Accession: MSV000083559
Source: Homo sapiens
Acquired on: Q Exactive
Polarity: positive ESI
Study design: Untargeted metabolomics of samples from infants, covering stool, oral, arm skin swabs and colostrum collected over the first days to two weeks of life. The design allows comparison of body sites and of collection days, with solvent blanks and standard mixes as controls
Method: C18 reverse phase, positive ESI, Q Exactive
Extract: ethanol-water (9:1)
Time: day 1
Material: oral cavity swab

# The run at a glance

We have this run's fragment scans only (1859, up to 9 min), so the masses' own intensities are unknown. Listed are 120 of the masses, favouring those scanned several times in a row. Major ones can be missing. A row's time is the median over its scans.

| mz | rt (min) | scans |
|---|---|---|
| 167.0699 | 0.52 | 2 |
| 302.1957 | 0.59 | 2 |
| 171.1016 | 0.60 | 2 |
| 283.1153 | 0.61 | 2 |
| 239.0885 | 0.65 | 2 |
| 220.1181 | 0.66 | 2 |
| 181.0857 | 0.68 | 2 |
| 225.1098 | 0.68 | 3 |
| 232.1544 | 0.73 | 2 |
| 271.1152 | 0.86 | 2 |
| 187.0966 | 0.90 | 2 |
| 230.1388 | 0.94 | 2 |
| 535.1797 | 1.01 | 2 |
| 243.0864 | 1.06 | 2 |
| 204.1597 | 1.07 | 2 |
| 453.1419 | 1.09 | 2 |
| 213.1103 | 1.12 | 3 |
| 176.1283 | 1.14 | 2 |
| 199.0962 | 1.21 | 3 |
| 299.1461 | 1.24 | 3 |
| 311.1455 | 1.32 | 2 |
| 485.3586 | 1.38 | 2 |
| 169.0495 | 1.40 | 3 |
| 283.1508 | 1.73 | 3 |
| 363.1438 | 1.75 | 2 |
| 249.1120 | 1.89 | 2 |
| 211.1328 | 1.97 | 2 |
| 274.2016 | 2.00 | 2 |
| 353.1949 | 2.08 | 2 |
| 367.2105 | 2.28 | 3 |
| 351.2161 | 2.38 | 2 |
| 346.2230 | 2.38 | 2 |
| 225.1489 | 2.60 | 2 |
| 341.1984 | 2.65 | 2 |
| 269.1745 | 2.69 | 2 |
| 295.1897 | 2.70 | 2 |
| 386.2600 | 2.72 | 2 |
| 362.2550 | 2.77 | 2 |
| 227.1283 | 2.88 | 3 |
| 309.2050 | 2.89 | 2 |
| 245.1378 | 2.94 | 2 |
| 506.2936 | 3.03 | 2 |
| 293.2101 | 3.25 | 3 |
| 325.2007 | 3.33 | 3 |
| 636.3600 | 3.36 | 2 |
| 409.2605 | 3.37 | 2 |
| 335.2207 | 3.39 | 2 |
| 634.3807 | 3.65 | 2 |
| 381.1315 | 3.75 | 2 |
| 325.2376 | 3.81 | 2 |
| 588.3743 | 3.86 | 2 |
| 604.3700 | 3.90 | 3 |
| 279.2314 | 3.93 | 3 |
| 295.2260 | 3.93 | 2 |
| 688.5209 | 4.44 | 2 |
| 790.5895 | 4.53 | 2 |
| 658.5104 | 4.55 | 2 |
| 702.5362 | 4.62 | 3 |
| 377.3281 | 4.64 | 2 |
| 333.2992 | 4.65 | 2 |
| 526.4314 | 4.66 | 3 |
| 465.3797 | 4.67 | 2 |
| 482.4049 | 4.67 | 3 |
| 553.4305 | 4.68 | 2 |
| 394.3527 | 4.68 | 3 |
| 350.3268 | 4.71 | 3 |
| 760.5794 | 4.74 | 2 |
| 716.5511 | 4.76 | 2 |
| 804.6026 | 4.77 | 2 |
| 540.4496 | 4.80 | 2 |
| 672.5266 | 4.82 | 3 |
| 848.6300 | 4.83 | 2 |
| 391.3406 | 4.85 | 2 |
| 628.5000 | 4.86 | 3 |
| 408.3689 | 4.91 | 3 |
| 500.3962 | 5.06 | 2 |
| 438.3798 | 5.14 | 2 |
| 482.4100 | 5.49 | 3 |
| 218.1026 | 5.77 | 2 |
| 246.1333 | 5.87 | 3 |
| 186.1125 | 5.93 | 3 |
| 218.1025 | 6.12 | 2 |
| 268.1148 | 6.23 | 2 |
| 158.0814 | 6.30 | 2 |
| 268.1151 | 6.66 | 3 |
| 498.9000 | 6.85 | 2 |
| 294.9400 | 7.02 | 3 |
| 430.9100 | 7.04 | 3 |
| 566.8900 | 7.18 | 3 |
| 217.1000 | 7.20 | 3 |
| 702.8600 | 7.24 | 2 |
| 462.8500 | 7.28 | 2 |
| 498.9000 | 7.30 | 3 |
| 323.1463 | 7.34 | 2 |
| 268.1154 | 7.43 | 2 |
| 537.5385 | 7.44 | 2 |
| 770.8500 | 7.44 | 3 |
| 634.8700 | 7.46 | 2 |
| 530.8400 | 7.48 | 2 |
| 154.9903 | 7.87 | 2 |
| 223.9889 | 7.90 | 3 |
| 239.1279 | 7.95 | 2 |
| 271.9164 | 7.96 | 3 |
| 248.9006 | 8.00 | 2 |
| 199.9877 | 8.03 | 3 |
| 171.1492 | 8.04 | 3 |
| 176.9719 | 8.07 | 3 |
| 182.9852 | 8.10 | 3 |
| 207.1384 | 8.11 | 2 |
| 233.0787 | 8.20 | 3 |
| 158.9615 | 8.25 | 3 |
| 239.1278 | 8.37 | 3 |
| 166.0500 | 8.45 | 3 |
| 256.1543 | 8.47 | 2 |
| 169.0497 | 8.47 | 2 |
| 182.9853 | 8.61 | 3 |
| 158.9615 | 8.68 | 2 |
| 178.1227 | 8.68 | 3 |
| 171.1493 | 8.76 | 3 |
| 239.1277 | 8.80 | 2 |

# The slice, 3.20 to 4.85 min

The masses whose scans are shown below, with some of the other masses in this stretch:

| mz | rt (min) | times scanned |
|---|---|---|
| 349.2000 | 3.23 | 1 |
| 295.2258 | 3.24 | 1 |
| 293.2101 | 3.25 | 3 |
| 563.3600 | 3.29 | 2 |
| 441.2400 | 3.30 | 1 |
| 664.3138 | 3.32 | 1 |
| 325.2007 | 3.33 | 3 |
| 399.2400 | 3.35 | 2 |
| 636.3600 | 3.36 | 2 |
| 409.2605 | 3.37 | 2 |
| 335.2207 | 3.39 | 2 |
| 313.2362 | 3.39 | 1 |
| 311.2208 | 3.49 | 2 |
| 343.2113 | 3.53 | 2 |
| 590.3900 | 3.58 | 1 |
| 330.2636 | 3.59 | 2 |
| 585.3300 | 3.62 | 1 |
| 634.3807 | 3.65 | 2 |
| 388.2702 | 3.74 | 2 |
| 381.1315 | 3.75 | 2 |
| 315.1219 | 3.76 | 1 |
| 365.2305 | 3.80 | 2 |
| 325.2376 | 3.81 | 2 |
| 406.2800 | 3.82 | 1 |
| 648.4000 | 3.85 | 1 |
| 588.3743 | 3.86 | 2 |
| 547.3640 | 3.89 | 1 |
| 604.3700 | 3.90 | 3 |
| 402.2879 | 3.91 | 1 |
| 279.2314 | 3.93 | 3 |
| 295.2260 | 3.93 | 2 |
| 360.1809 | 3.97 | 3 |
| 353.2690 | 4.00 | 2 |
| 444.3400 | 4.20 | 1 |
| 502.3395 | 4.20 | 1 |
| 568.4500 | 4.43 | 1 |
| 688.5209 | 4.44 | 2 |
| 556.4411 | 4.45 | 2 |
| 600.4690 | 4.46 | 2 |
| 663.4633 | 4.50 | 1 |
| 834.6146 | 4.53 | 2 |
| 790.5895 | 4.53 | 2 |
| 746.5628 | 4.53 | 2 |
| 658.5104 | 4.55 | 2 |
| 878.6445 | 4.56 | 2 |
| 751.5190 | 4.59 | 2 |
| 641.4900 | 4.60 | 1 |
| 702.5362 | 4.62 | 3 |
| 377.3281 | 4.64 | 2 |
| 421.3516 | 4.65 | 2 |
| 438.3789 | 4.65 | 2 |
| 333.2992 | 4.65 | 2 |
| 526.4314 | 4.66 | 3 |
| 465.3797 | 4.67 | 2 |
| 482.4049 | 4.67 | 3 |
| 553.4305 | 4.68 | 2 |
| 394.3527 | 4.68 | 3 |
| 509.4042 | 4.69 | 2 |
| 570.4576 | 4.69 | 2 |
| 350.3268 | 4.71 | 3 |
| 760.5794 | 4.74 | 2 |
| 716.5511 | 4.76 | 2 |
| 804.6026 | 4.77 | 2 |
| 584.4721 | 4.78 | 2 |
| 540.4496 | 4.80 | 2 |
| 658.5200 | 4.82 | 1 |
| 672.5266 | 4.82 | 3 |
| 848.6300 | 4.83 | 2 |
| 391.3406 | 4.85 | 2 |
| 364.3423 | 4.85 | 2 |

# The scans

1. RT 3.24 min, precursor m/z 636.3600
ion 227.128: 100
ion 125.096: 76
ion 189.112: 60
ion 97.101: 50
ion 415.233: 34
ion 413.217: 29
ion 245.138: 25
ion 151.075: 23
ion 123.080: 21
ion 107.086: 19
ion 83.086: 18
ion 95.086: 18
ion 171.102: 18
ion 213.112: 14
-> Tentative composition C30H54NO13+.
Fragment ions:
415.233 C21H35O8+
413.217 C21H33O8+
245.138 C12H21O5+
227.128 C12H19O4+
213.112 C11H17O4+
189.112 C9H17O4+
171.102 C9H15O3+
151.075 C9H11O2+
107.086 C8H11+
97.101 C7H13+
95.086 C7H11+
83.086 C6H11+

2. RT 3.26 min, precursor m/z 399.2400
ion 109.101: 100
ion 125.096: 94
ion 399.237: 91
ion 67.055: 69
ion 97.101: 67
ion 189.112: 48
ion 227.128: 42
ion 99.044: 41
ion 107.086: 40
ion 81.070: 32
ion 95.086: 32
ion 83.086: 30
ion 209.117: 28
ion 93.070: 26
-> C21H35O7+; most likely C21H34O7 as [M+H]+. No structure assigned.
Fragment ions:
399.237 C21H35O7+ (precursor)
227.128 C12H19O4+
209.117 C12H17O3+
189.112 C9H17O4+
109.101 C8H13+
107.086 C8H11+
99.044 C5H7O2+
97.101 C7H13+
95.086 C7H11+
93.070 C7H9+
83.086 C6H11+
81.070 C6H9+
67.055 C5H7+

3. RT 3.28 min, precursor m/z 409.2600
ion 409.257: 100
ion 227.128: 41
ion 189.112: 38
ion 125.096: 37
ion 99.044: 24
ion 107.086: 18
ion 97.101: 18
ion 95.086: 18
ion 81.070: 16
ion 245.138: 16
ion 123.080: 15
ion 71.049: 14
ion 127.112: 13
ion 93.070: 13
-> Small ions: 107.086 C8H11+, 97.101 C7H13+, 95.086 C7H11+, 93.070 C7H9+, 81.070 C6H9+. Tentative formulas, best first: C23H37O6+, score 0.32.

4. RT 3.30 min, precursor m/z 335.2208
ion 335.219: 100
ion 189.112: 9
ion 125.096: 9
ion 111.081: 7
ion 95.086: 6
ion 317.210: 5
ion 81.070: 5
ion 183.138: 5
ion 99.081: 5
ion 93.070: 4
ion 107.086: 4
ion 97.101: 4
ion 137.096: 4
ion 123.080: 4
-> Tentative composition C18H32NaO4+.
Fragment ions:
335.219 C18H32NaO4+ (precursor)
317.210 C18H30NaO3+ loss of H2O
189.112 C9H17O4+
183.138 C11H19O2+
137.096 C9H13O+
111.081 C7H11O+
107.086 C8H11+
99.081 C6H11O+
97.101 C7H13+
95.086 C7H11+
93.070 C7H9+
81.070 C6H9+

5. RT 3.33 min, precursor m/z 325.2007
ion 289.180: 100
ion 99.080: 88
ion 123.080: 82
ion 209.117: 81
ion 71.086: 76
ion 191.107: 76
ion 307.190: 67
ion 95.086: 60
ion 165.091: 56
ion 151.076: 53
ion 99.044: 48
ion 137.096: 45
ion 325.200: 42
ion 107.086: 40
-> Tentatively the lipid FA 18:4;O3 (C18H28O5, [M+H]+).
Fragment ions:
325.200 C18H29O5+ (precursor)
307.190 C18H27O4+ loss of H2O
289.180 C18H25O3+ loss of 2 H2O
209.117 C12H17O3+
191.107 C12H15O2+
165.091 C10H13O2+
151.076 C9H11O2+
137.096 C9H13O+
107.086 C8H11+
99.080 C6H11O+
99.044 C5H7O2+
95.086 C7H11+
71.086 C5H11+

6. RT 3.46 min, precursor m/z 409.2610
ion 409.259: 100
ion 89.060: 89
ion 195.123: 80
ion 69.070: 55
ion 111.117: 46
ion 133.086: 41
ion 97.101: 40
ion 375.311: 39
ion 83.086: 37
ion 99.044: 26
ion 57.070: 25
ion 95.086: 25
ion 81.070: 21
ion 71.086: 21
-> Small ions: 111.117 C8H15+, 97.101 C7H13+, 95.086 C7H11+, 89.060 C4H9O2+, 83.086 C6H11+, 81.070 C6H9+, 71.086 C5H11+, 69.070 C5H9+, 57.070 C4H9+. Commonly read as 89.060 (polyethylene glycol unit), though other structures fit. Tentative formulas, best first: C23H37O6+, score 0.15.

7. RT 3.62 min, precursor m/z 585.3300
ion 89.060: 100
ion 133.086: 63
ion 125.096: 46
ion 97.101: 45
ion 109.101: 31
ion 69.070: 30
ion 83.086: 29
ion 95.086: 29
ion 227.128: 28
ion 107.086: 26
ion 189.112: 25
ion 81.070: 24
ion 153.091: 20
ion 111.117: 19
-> Tentative composition C30H49O11+.
Fragment ions:
227.128 C12H19O4+
189.112 C9H17O4+
153.091 C9H13O2+
133.086 C6H13O3+
111.117 C8H15+
109.101 C8H13+
107.086 C8H11+
97.101 C7H13+
95.086 C7H11+
89.060 C4H9O2+
83.086 C6H11+
81.070 C6H9+
69.070 C5H9+

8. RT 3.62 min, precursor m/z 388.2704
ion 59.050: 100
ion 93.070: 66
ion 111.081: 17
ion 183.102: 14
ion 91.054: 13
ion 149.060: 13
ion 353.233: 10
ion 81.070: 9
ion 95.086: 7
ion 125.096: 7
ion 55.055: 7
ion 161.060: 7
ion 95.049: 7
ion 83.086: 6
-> C20H38NO6+; most likely C20H34O6 as [M+NH4]+. No structure assigned.
Fragment ions:
353.233 C20H33O5+ loss of H2O + NH3
183.102 C10H15O3+
161.060 C10H9O2+
149.060 C9H9O2+
111.081 C7H11O+
95.086 C7H11+
95.049 C6H7O+
93.070 C7H9+
91.054 C7H7+
83.086 C6H11+
81.070 C6H9+
59.050 C3H7O+
55.055 C4H7+

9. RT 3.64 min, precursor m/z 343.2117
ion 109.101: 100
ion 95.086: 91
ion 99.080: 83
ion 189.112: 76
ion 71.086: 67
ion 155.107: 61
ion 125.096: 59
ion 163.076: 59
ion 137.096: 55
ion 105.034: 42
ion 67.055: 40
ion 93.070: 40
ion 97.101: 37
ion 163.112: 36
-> C18H31O6+; most likely C18H30O6 as [M+H]+. No structure assigned.
Fragment ions:
189.112 C9H17O4+
163.112 C11H15O+
163.076 C10H11O2+
155.107 C9H15O2+
137.096 C9H13O+
109.101 C8H13+
105.034 C7H5O+
99.080 C6H11O+
97.101 C7H13+
95.086 C7H11+
93.070 C7H9+
71.086 C5H11+
67.055 C5H7+

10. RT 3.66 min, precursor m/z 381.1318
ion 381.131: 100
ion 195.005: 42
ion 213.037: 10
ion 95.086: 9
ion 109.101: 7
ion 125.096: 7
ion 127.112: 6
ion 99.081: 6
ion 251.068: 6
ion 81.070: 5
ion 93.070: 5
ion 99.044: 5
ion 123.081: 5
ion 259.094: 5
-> C20H22NaO6+; most likely C20H22O6 as [M+Na]+. No structure assigned.
Chance of each structure for C20H22O6 [M+Na]+:
Triethylene glycol dibenzoate, O=C(OCCOCCOCCOC(=O)c1ccccc1)c1ccccc1, p=0.27
O=Cc1ccccc1OCCOCCOCCOc1ccccc1C=O, p=0.03
something else, p=0.70
Fragment ions:
381.131 C20H22NaO6+ (precursor)
259.094 C13H16NaO4+
251.068 C14H12NaO3+
213.037 C7H10NaO6+
127.112 C8H15O+
109.101 C8H13+
99.081 C6H11O+
99.044 C5H7O2+
95.086 C7H11+
93.070 C7H9+
81.070 C6H9+

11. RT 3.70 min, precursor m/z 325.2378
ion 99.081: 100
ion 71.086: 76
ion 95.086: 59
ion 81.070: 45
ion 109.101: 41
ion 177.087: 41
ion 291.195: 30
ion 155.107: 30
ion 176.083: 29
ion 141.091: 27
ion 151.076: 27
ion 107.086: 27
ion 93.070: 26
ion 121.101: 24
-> Tentative composition C19H33O4+.
Fragment ions:
291.195 C18H27O3+
176.083 C11H12O2+•
155.107 C9H15O2+
151.076 C9H11O2+
141.091 C8H13O2+
121.101 C9H13+
109.101 C8H13+
107.086 C8H11+
99.081 C6H11O+
95.086 C7H11+
93.070 C7H9+
81.070 C6H9+
71.086 C5H11+

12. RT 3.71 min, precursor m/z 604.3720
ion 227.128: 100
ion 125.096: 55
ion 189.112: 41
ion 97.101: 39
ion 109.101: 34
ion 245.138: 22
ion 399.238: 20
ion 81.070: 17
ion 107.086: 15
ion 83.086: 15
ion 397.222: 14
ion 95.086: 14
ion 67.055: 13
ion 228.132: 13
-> Tentative composition C30H54NO11+.
Fragment ions:
399.238 C21H35O7+
397.222 C21H33O7+
245.138 C12H21O5+
227.128 C12H19O4+
189.112 C9H17O4+
109.101 C8H13+
107.086 C8H11+
97.101 C7H13+
95.086 C7H11+
83.086 C6H11+
81.070 C6H9+
67.055 C5H7+

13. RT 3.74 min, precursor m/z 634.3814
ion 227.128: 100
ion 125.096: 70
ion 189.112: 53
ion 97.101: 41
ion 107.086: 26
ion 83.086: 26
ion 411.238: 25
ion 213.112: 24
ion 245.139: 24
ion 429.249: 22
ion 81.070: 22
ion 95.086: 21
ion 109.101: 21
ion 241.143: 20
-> Tentative composition C31H56NO12+.
Fragment ions:
429.249 C22H37O8+
411.238 C22H35O7+
245.139 C12H21O5+
241.143 C13H21O4+
227.128 C12H19O4+
213.112 C11H17O4+
189.112 C9H17O4+
109.101 C8H13+
107.086 C8H11+
97.101 C7H13+
95.086 C7H11+
83.086 C6H11+
81.070 C6H9+

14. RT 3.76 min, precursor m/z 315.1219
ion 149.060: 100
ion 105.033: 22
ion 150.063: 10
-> [M+H]+ of C18H18O5, probably Diethylene glycol dibenzoate, O=C(OCCOCCOC(=O)c1ccccc1)c1ccccc1.
Chance of each structure for C18H18O5 [M+H]+:
Diethylene glycol dibenzoate, O=C(OCCOCCOC(=O)c1ccccc1)c1ccccc1, p=0.84
something else, p=0.16
Fragment ions:
149.060 C9H9O2+ (*CCOC(=O)c1ccccc1)
105.033 C7H5O+ benzoyl

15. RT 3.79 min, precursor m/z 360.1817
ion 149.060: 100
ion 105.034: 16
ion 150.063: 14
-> Tentative composition C20H26NO5+.
Fragment ions:
149.060 C9H9O2+
105.034 C7H5O+

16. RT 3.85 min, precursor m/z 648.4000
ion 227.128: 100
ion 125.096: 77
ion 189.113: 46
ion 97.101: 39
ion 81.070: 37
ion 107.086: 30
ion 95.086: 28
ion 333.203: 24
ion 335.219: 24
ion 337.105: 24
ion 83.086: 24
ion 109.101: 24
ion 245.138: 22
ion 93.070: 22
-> Small ions: 109.101 C8H13+, 107.086 C8H11+, 97.101 C7H13+, 95.086 C7H11+, 93.070 C7H9+, 83.086 C6H11+, 81.070 C6H9+.

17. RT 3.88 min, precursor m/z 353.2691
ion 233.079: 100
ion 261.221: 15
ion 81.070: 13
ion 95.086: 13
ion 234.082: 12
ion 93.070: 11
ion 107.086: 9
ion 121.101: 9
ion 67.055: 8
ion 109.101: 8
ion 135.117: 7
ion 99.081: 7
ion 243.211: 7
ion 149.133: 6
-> Composition C21H37O4+; not identified further. This scan alone may not settle the call. Much of the strong signal is not assigned to this ion.

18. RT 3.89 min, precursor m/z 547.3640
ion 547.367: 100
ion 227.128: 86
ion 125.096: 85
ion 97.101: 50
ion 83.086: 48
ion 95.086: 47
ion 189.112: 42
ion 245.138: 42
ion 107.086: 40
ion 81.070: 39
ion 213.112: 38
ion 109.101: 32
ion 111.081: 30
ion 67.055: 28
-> Tentative composition C32H51O7+. Another ion of the same compound would help confirm this.
Fragment ions:
547.367 C32H51O7+ (precursor)
245.138 C12H21O5+
227.128 C12H19O4+
213.112 C11H17O4+
189.112 C9H17O4+
111.081 C7H11O+
109.101 C8H13+
107.086 C8H11+
97.101 C7H13+
95.086 C7H11+
83.086 C6H11+
81.070 C6H9+
67.055 C5H7+

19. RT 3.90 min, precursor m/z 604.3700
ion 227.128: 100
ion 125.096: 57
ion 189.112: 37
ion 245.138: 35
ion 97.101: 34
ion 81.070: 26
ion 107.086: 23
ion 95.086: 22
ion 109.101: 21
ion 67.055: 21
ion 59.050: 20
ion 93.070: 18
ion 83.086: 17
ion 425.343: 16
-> Tentative composition C30H54NO11+.
Fragment ions:
425.343 C29H45O2+
245.138 C12H21O5+
227.128 C12H19O4+
189.112 C9H17O4+
109.101 C8H13+
107.086 C8H11+
97.101 C7H13+
95.086 C7H11+
93.070 C7H9+
83.086 C6H11+
81.070 C6H9+
67.055 C5H7+
59.050 C3H7O+

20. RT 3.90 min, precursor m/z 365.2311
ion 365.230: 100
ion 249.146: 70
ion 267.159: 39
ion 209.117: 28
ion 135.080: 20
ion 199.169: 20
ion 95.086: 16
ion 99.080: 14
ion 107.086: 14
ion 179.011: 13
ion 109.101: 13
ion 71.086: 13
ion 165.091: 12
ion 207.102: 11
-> Tentative composition C21H33O5+. This scan alone may not settle the call.
Fragment ions:
365.230 C21H33O5+ (precursor)
267.159 C15H23O4+ loss of C6H10O
209.117 C12H17O3+
207.102 C12H15O3+
199.169 C12H23O2+
165.091 C10H13O2+
109.101 C8H13+
107.086 C8H11+
99.080 C6H11O+
95.086 C7H11+
71.086 C5H11+

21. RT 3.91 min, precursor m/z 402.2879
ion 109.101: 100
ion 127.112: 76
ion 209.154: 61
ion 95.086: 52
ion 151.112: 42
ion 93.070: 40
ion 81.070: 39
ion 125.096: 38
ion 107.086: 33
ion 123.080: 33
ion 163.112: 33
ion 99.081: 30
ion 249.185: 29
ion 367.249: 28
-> Tentative composition C21H40NO6+. This scan alone may not settle the call.
Fragment ions:
367.249 C21H35O5+ loss of H2O + NH3
209.154 C13H21O2+
163.112 C11H15O+
151.112 C10H15O+
127.112 C8H15O+
109.101 C8H13+
107.086 C8H11+
99.081 C6H11O+
95.086 C7H11+
93.070 C7H9+
81.070 C6H9+

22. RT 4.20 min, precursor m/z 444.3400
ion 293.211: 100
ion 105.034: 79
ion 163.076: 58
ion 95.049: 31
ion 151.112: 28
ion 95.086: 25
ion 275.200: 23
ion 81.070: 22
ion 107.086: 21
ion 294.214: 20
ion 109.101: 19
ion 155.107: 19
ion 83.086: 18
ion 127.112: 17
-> Small ions: 109.101 C8H13+, 107.086 C8H11+, 95.086 C7H11+, 83.086 C6H11+, 81.070 C6H9+.

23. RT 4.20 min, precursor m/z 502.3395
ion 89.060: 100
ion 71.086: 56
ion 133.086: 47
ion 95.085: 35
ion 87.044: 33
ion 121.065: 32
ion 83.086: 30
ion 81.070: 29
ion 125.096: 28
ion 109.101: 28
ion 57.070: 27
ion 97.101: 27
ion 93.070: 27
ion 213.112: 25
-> Small ions: 109.101 C8H13+, 97.101 C7H13+, 95.085 C7H11+, 93.070 C7H9+, 89.060 C4H9O2+, 87.044 C4H7O2+, 83.086 C6H11+, 81.070 C6H9+, 71.086 C5H11+, 57.070 C4H9+. Commonly read as 89.060 (polyethylene glycol unit), though other structures fit. Tentative formulas, best first: C26H48NO8+, score 0.22.

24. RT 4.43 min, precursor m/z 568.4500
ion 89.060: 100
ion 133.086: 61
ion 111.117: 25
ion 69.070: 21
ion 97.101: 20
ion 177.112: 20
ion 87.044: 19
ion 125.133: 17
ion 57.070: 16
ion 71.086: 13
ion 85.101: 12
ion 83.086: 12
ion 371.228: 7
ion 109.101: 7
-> Small ions: 125.133 C9H17+, 111.117 C8H15+, 109.101 C8H13+, 97.101 C7H13+, 89.060 C4H9O2+, 87.044 C4H7O2+, 85.101 C6H13+, 83.086 C6H11+, 71.086 C5H11+, 69.070 C5H9+, 57.070 C4H9+. Commonly read as 89.060 (polyethylene glycol unit), though other structures fit.

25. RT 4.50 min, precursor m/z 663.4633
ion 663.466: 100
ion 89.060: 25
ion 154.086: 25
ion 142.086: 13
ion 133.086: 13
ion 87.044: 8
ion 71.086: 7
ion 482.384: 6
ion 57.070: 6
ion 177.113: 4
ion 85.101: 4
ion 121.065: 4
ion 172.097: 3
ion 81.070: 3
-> Tentative composition C33H68NaO11+. Another ion of the same compound would help confirm this.
Fragment ions:
663.466 C33H68NaO11+ (precursor)
177.113 C8H17O4+
133.086 C6H13O3+
121.065 C8H9O+
89.060 C4H9O2+
87.044 C4H7O2+
85.101 C6H13+
81.070 C6H9+
71.086 C5H11+
57.070 C4H9+

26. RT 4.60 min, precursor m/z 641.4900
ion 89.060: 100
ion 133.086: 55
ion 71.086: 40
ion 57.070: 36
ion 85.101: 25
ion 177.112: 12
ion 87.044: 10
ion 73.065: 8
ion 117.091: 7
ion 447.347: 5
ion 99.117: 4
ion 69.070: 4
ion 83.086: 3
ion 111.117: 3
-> Small ions: 89.060 C4H9O2+, 87.044 C4H7O2+, 85.101 C6H13+, 71.086 C5H11+, 57.070 C4H9+. Commonly read as 89.060 (polyethylene glycol unit), though other structures fit.

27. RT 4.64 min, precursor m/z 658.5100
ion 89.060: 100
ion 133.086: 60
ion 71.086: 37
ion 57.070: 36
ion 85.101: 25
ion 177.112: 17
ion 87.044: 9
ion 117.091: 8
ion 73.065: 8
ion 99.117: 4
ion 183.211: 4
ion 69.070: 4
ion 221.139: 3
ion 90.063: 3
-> [M+NH4]+ of C33H68O11; a weak lead is C13-Alcohol-10-ethoxylate, CCCCCCCCCCCCCOCCOCCOCCOCCOCCOCCOCCOCCOCCOCCO or something close to it. Likely class: Organooxygen compounds.
Chance of each structure for C33H68O11 [M+NH4]+:
C13-Alcohol-10-ethoxylate, CCCCCCCCCCCCCOCCOCCOCCOCCOCCOCCOCCOCCOCCOCCO, p=0.38
CC(C)CCCCCCCCCCOCCOCCOCCOCCOCCOCCOCCOCCOCCOCCO, p=0.04
something else, p=0.58
Fragment ions:
177.112 C8H17O4+
133.086 C6H13O3+
117.091 C6H13O2+
99.117 C7H15+
89.060 C4H9O2+
87.044 C4H7O2+
85.101 C6H13+
73.065 C4H9O+
71.086 C5H11+
57.070 C4H9+

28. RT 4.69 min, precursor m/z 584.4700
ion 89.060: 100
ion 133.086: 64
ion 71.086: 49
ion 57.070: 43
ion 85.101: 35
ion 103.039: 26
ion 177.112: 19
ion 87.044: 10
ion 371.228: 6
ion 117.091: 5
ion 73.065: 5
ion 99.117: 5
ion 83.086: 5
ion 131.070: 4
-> [M+NH4]+ of C30H62O9; a weak lead is CCCCCCCCCCCCCCOCCOCCOCCOCCOCCOCCOCCOCCO or something close to it.
Fragment ions:
371.228 C16H35O9+
177.112 C8H17O4+
133.086 C6H13O3+
131.070 C6H11O3+
117.091 C6H13O2+
103.039 C4H7O3+
99.117 C7H15+
89.060 C4H9O2+
87.044 C4H7O2+
85.101 C6H13+
83.086 C6H11+
73.065 C4H9O+
71.086 C5H11+
57.070 C4H9+

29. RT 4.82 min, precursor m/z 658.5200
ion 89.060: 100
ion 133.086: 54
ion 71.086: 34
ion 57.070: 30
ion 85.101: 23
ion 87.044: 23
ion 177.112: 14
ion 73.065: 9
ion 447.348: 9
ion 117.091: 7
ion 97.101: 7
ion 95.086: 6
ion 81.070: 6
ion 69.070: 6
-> Tentative composition C37H72NO8+. The call may need more than this one scan.
Chance of each structure for C37H68O8 [M+NH4]+:
CCCCC(CC)C(=O)OCC(COC(=O)C(CC)CCCC)(COC(=O)C(CC)CCCC)COC(=O)C(CC)CCCC, p=0.23
CCCC(CCC)C(=O)OCC(COC(=O)C(CCC)CCC)(COC(=O)C(CCC)CCC)COC(=O)C(CCC)CCC, p=0.07
something else, p=0.70
Fragment ions:
117.091 C6H13O2+
97.101 C7H13+
95.086 C7H11+
87.044 C4H7O2+
85.101 C6H13+
81.070 C6H9+
73.065 C4H9O+
71.086 C5H11+
69.070 C5H9+
57.070 C4H9+

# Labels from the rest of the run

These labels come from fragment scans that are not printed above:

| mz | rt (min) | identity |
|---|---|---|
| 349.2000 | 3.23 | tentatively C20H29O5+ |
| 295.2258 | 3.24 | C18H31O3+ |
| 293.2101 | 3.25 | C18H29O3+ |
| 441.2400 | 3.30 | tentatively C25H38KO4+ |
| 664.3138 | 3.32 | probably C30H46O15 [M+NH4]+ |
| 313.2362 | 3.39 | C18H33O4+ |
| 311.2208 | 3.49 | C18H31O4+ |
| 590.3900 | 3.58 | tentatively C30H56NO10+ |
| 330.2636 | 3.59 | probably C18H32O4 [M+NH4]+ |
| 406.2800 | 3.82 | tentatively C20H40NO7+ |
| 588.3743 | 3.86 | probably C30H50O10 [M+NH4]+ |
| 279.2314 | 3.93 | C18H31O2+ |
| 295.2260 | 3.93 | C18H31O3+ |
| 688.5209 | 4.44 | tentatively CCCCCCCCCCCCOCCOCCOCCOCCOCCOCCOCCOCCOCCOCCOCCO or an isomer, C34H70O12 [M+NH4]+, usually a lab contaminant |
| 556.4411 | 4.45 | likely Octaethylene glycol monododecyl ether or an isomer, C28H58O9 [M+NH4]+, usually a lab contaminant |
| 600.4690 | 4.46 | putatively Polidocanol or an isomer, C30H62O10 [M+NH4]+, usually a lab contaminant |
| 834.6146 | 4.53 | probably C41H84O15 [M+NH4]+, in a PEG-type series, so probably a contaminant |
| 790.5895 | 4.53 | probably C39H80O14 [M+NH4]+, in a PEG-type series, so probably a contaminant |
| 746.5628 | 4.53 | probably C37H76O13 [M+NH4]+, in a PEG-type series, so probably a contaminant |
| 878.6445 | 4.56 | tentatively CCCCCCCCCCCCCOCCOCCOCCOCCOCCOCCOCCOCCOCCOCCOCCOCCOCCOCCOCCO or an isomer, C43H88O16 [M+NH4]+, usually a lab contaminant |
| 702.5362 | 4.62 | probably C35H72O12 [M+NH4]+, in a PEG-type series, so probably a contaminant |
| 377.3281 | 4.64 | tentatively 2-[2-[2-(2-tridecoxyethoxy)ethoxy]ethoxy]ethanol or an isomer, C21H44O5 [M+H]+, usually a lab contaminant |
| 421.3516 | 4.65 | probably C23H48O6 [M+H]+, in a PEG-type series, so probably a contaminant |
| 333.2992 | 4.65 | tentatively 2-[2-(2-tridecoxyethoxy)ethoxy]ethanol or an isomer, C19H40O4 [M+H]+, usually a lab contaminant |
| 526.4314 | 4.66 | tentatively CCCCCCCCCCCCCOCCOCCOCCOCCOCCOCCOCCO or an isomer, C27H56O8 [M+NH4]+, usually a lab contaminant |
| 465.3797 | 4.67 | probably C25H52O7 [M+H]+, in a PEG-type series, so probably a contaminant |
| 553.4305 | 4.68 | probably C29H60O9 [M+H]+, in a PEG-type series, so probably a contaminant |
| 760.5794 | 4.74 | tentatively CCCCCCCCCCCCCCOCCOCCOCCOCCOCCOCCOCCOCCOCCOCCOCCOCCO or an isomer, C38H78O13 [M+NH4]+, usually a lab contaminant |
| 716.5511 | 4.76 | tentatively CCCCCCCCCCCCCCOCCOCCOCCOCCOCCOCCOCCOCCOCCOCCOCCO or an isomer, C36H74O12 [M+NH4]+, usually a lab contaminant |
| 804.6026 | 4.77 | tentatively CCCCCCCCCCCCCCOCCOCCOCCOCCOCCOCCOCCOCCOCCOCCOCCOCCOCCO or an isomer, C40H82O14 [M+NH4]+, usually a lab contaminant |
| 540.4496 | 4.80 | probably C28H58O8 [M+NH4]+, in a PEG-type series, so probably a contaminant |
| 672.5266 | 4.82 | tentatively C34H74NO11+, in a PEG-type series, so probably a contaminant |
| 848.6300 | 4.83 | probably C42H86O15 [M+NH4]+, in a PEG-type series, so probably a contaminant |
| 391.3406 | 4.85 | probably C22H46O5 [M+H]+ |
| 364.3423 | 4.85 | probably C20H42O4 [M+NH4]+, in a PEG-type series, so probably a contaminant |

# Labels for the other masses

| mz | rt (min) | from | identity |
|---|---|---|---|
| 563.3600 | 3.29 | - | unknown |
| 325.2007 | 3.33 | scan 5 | tentatively FA 18:4;O3, C18H28O5 [M+H]+ |
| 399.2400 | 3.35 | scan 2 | probably C21H34O7 [M+H]+ |
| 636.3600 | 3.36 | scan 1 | tentatively C30H54NO13+ |
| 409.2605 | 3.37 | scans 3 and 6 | unknown |
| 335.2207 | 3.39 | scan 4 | tentatively C18H32NaO4+ |
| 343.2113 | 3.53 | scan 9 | probably C18H30O6 [M+H]+ |
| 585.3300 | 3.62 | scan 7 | tentatively C30H49O11+ |
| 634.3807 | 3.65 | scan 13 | tentatively C31H56NO12+ |
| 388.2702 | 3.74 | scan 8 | probably C20H34O6 [M+NH4]+ |
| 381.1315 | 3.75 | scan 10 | probably C20H22O6 [M+Na]+ |
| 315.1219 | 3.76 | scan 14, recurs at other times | likely Diethylene glycol dibenzoate, C18H18O5 [M+H]+, usually a lab contaminant (perhaps background, or a peak's tail) |
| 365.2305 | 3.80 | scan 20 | tentatively C21H33O5+ |
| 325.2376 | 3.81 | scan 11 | tentatively C19H33O4+ |
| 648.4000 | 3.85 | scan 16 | unknown |
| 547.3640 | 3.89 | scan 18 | tentatively C32H51O7+ |
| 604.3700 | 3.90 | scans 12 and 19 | tentatively C30H54NO11+ |
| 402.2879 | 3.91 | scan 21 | tentatively C21H40NO6+ |
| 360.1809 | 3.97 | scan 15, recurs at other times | tentatively C20H26NO5+ (perhaps background, or a peak's tail) |
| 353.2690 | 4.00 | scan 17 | probably C21H37O4+ (the spectrum may be mixed) |
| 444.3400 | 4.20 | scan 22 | unknown |
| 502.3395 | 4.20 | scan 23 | unknown |
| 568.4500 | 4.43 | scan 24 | unknown |
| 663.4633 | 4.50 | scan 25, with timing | probably [M+Na]+ of the molecule that gives 658.5104 (tentatively C13-Alcohol-10-ethoxylate or an isomer), usually a lab contaminant |
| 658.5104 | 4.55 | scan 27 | tentatively C13-Alcohol-10-ethoxylate or an isomer, C33H68O11 [M+NH4]+, usually a lab contaminant |
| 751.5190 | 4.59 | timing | probably [M+Na]+ of the molecule that gives 746.5628 (C37H76O13), in a PEG-type series, so probably a contaminant |
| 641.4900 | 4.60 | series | probably a PEG-type polymer or detergent, one of a series 44.026 Da apart in neutral mass |
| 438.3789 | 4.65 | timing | probably [M+NH4]+ of the molecule that gives 421.3516 (C23H48O6), in a PEG-type series, so probably a contaminant |
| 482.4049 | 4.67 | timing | probably [M+NH4]+ of the molecule that gives 465.3797 (C25H52O7), in a PEG-type series, so probably a contaminant |
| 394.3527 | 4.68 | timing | probably [M+NH4]+ of the molecule that gives 377.3281 (C21H44O5), usually a lab contaminant |
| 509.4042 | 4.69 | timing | probably [M+H]+ of the molecule that gives 526.4314 (tentatively CCCCCCCCCCCCCOCCOCCOCCOCCOCCOCCOCCO or an isomer), usually a lab contaminant |
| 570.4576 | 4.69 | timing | probably [M+NH4]+ of the molecule that gives 553.4305 (C29H60O9), in a PEG-type series, so probably a contaminant |
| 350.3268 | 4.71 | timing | probably [M+NH4]+ of the molecule that gives 333.2992 (tentatively 2-[2-(2-tridecoxyethoxy)ethoxy]ethanol or an isomer), usually a lab contaminant |
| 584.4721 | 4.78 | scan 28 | tentatively CCCCCCCCCCCCCCOCCOCCOCCOCCOCCOCCOCCOCCO or an isomer, C30H62O9 [M+NH4]+, usually a lab contaminant |
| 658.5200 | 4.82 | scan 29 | tentatively C37H72NO8+ |

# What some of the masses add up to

- At 4.53 min, 2 masses probably come from one molecule, C37H76O13, in a PEG-type series, so probably a contaminant: 746.5628 [M+NH4]+ and 751.5190 [M+Na]+.
- At 4.55 min, 2 masses probably come from one molecule, tentatively C13-Alcohol-10-ethoxylate or an isomer (C33H68O11), usually a lab contaminant: 658.5104 [M+NH4]+ and 663.4633 [M+Na]+.
- At 4.64 min, 2 masses probably come from one molecule, tentatively 2-[2-[2-(2-tridecoxyethoxy)ethoxy]ethoxy]ethanol or an isomer (C21H44O5), usually a lab contaminant: 377.3281 [M+H]+ and 394.3527 [M+NH4]+.
- At 4.65 min, 2 masses probably come from one molecule, C23H48O6, in a PEG-type series, so probably a contaminant: 421.3516 [M+H]+ and 438.3789 [M+NH4]+.
- At 4.65 min, 2 masses probably come from one molecule, tentatively 2-[2-(2-tridecoxyethoxy)ethoxy]ethanol or an isomer (C19H40O4), usually a lab contaminant: 333.2992 [M+H]+ and 350.3268 [M+NH4]+.
- At 4.66 min, 2 masses probably come from one molecule, tentatively CCCCCCCCCCCCCOCCOCCOCCOCCOCCOCCOCCO or an isomer (C27H56O8), usually a lab contaminant: 526.4314 [M+NH4]+ and 509.4042 [M+H]+.
- At 4.67 min, 2 masses probably come from one molecule, C25H52O7, in a PEG-type series, so probably a contaminant: 465.3797 [M+H]+ and 482.4049 [M+NH4]+.
- At 4.68 min, 2 masses probably come from one molecule, C29H60O9, in a PEG-type series, so probably a contaminant: 553.4305 [M+H]+ and 570.4576 [M+NH4]+.